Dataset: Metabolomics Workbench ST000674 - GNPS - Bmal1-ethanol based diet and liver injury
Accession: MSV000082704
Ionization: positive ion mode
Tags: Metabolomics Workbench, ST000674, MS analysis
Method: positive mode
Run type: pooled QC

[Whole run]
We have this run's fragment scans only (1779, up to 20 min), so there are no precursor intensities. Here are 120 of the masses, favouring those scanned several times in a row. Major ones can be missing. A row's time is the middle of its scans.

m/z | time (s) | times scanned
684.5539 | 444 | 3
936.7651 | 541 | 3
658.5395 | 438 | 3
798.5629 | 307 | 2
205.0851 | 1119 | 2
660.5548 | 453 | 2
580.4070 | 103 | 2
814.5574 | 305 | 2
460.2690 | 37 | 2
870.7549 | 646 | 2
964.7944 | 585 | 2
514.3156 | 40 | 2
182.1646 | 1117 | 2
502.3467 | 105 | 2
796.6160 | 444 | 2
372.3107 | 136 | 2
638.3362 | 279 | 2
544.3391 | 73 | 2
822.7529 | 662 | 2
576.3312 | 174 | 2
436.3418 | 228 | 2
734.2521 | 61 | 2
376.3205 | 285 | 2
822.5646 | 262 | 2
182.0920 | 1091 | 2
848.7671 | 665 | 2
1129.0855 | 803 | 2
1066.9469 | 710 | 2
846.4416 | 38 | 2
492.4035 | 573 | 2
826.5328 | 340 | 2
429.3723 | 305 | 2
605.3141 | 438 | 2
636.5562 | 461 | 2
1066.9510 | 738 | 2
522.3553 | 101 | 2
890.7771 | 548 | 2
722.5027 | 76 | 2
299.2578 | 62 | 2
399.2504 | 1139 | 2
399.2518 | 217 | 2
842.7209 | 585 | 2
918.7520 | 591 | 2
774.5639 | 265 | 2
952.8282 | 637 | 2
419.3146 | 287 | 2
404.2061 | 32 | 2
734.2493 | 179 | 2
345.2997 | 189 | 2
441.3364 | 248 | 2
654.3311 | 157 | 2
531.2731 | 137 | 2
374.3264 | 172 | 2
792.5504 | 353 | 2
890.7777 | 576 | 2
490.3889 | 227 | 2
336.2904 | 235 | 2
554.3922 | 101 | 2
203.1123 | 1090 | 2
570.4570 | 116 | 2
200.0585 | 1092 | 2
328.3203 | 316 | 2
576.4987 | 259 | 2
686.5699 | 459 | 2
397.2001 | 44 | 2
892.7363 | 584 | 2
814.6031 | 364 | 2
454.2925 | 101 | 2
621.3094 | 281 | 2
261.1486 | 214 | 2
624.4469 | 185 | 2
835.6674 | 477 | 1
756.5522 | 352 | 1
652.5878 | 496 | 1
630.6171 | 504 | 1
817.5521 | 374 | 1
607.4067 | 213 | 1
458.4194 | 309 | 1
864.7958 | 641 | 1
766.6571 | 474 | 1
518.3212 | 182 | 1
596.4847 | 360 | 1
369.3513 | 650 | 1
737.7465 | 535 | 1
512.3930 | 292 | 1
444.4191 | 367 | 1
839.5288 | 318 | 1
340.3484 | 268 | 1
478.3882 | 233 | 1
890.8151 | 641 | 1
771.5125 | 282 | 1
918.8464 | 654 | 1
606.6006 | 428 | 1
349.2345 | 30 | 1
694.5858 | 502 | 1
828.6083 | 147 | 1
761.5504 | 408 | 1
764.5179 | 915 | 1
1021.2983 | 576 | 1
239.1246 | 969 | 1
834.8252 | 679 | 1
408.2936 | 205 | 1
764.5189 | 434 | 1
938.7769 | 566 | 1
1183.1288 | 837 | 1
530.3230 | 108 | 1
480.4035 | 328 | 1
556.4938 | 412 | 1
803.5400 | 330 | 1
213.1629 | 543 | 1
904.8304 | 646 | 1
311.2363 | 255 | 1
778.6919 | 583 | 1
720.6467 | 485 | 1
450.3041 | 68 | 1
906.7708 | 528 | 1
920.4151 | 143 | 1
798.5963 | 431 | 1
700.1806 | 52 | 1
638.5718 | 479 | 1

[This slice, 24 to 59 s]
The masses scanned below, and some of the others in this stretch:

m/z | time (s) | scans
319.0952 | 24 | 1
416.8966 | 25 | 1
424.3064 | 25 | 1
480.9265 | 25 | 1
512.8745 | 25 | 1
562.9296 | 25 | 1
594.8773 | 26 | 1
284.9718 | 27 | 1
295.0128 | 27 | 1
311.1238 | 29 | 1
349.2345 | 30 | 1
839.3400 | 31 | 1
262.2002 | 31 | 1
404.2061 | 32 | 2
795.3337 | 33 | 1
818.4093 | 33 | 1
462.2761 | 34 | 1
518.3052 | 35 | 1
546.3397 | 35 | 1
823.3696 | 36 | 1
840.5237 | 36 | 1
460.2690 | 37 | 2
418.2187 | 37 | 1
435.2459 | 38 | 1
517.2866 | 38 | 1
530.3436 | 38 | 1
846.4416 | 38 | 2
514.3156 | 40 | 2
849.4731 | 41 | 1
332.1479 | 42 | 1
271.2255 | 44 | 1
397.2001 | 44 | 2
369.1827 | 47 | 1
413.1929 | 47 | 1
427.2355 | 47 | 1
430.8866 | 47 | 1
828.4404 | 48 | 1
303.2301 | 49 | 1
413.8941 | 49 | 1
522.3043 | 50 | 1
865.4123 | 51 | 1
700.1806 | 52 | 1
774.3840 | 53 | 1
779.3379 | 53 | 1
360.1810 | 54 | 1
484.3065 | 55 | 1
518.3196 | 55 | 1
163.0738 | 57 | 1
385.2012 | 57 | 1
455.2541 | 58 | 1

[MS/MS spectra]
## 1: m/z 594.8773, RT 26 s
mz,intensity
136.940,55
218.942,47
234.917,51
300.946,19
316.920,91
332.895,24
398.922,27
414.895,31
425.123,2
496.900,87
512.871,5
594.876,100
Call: Reads as inorganic or metal-containing ion.

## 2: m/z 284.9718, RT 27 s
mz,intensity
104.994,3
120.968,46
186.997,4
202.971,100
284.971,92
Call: Reads as inorganic or metal-containing ion.

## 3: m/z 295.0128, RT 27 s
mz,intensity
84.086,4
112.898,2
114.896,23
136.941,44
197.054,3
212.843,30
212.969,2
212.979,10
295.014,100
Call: Reads as inorganic or metal-containing ion.

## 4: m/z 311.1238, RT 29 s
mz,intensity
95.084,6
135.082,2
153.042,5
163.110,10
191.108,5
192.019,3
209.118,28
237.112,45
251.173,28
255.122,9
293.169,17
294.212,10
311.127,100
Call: Ion formula probably C14H19N2O6+. The call may need more than this one scan.
Assigned peaks: m/z 311.127 C14H19N2O6+ (precursor); m/z 255.122 C13H19O5+ (loss of CN2O); m/z 237.112 C13H17O4+ (loss of CH2N2O2); m/z 209.118 C12H17O3+; m/z 191.108 C12H15O2+; m/z 153.042 C7H7NO3+•
Possible structures for C14H18N2O6 [M+H]+ (probability): Glutamyltyrosine, NC(CCC(=O)NC(Cc1ccc(O)cc1)C(=O)O)C(=O)O (8%); NC(=O)CCC(NC(Cc1ccc(O)cc1)C(=O)O)C(=O)O (5%); none of these (87%)

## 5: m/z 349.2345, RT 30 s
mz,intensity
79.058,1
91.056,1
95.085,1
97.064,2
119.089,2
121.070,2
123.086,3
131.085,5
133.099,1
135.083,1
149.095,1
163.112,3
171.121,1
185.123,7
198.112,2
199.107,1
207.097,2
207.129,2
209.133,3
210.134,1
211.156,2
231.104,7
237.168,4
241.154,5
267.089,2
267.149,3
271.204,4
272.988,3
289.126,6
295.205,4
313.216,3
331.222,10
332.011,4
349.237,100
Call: Mass differences fit 2 H2O to 313.216, 3 H2O to 295.205. Small ions: 131.085 C10H11+, 95.085 C7H11+. No formula scored well. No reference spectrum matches.

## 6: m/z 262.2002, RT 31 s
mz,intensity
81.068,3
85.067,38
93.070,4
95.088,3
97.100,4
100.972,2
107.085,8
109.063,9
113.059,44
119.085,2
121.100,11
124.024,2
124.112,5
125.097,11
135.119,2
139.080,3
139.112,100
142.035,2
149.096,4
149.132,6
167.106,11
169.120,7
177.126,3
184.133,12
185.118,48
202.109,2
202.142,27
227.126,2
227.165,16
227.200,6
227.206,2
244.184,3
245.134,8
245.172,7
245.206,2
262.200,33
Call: Ion formula probably C13H28NO4+.
Assigned peaks: m/z 262.200 C13H28NO4+ (precursor); m/z 227.165 C13H23O3+ (loss of H2O + NH3); m/z 185.118 C10H17O3+; m/z 184.133 C10H18NO2+; m/z 167.106 C10H15O2+; m/z 139.112 C9H15O+; m/z 125.097 C8H13O+; m/z 124.112 C8H14N+; m/z 113.059 C6H9O2+; m/z 107.085 C8H11+

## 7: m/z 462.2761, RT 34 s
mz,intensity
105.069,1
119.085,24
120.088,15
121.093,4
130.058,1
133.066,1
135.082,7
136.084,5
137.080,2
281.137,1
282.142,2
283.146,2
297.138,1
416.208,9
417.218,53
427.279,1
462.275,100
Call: Mass differences fit C2H7N to 417.218. Small ions: 135.082 C9H11O+. No formula scored well. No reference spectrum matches.

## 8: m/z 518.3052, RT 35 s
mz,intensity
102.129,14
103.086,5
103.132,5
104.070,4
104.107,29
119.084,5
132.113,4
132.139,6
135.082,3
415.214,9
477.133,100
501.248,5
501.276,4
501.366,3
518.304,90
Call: Small ions: 132.139 C7H18NO+, 104.107 C5H14NO+, 102.129 C6H16N+. Commonly read as 104.107 (choline), though other structures fit. No formula scored well. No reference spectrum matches.

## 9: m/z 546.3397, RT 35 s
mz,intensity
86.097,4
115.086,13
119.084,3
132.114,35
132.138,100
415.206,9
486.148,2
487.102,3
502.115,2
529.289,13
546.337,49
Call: Small ions: 132.138 C7H18NO+, 132.114 C5H14N3O+, 115.086 C5H11N2O+. No formula scored well. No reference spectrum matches.

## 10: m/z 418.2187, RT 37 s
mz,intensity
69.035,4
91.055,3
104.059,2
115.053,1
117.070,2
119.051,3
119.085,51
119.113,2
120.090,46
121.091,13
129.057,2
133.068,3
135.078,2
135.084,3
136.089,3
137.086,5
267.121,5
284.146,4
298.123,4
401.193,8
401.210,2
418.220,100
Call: Mass differences fit NH3 to 401.193. Small ions: 119.085 C9H11+, 91.055 C7H7+, 69.035 C4H5O+. Ranked ion formulas (unconfirmed): C19H36N3O3S2+ 0.28; C18H32N3O8+ 0.22. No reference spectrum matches.

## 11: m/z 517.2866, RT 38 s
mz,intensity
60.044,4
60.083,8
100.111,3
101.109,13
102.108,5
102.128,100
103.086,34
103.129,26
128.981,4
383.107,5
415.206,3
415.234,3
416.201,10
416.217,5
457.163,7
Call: Small ions: 103.086 C4H11N2O+, 102.128 C6H16N+. No formula scored well. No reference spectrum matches.

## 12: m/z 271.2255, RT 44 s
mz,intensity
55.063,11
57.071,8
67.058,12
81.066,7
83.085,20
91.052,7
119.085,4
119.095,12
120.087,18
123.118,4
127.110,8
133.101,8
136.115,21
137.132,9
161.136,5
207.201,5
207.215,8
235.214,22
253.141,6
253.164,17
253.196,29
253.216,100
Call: Mass differences fit H2O to 253.216. Ranked ion formulas (unconfirmed): C16H31O3+ 0.79. Assuming C16H31O3+: fragment formulas: 253.216 C16H29O2+, 137.132 C10H17+, 133.101 C10H13+, 123.118 C9H15+, 83.085 C6H11+. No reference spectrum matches.

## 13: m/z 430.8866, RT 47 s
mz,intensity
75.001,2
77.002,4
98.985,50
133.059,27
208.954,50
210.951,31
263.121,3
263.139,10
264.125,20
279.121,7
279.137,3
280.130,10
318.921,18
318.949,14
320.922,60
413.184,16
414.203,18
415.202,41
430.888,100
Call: Reads as inorganic or metal-containing ion.

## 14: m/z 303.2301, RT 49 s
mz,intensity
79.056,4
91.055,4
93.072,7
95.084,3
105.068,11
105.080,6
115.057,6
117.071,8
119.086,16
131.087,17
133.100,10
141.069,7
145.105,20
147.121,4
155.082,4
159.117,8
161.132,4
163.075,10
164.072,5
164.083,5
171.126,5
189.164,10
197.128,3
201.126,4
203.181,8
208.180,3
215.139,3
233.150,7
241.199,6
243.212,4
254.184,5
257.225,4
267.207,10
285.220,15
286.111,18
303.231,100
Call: The ion is C20H31O2+.

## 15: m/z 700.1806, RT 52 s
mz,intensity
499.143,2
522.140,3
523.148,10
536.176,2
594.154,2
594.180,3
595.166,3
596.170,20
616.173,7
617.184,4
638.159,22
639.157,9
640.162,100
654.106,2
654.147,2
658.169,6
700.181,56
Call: Mass differences fit C2H4O2 to 640.162. No formula scored well. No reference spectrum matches.

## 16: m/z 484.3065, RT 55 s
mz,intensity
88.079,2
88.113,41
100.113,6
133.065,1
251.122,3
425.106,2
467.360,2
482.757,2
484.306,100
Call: Small ions: 100.113 C6H14N+, 88.113 C5H14N+. No formula scored well. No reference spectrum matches.

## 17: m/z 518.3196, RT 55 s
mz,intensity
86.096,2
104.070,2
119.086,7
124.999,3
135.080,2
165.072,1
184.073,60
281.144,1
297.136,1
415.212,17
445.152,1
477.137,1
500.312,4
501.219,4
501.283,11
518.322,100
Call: Small ions: 119.086 C9H11+. Ranked ion formulas (unconfirmed): C28H44N3O6+ 0.13. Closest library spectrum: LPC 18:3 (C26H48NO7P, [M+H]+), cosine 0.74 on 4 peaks; too weak to name it.

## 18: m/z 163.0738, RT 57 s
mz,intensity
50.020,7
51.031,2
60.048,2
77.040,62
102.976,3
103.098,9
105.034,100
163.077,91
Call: Small ions: 103.098 C3H11N4+. No formula scored well. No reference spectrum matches.

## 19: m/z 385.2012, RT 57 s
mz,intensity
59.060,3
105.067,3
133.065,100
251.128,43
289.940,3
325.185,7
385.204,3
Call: C23H29O5+; most likely C23H28O5 as [M+H]+. No structure assigned.
Assigned peaks: m/z 385.204 C23H29O5+ (precursor); m/z 251.128 C14H19O4+; m/z 133.065 C9H9O+

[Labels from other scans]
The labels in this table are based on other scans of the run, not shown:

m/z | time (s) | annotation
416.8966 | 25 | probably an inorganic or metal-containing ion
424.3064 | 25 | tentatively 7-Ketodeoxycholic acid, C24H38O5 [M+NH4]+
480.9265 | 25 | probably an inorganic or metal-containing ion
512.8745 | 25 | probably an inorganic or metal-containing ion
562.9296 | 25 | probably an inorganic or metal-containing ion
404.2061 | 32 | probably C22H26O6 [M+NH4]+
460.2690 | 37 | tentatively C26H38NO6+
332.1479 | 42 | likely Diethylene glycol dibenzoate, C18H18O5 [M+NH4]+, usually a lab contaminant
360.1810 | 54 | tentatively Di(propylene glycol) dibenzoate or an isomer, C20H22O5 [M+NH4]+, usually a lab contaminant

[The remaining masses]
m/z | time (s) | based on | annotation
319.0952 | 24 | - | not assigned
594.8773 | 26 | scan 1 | probably an inorganic or metal-containing ion
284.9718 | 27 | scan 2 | probably an inorganic or metal-containing ion
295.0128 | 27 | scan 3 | probably an inorganic or metal-containing ion
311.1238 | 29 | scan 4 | tentatively C14H19N2O6+
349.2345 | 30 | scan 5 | not assigned
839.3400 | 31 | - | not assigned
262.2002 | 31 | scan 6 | tentatively C13H28NO4+
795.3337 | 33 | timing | probably [2M+Na]+ of the molecule that gives 404.2061 (C22H26O6)
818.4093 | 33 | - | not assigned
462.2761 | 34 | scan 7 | not assigned
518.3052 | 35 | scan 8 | not assigned
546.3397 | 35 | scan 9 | not assigned
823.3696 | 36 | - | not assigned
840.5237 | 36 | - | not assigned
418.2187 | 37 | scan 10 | not assigned
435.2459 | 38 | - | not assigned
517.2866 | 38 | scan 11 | not assigned
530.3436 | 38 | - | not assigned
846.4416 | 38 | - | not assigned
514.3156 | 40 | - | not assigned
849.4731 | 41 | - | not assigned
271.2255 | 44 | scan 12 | not assigned
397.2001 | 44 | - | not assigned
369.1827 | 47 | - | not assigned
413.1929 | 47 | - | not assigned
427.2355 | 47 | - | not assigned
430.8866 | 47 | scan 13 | probably an inorganic or metal-containing ion
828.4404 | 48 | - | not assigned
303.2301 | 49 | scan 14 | probably C20H31O2+
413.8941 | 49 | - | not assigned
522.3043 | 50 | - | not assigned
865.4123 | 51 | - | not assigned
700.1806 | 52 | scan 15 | not assigned
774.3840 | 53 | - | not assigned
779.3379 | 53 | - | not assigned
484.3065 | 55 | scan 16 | not assigned
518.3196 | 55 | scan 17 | not assigned
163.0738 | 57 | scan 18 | not assigned
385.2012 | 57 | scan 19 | probably C23H28O5 [M+H]+
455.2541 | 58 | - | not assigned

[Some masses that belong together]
- At 32 s, 2 masses probably come from one molecule, C22H26O6: 404.2061 [M+NH4]+ and 795.3337 [2M+Na]+.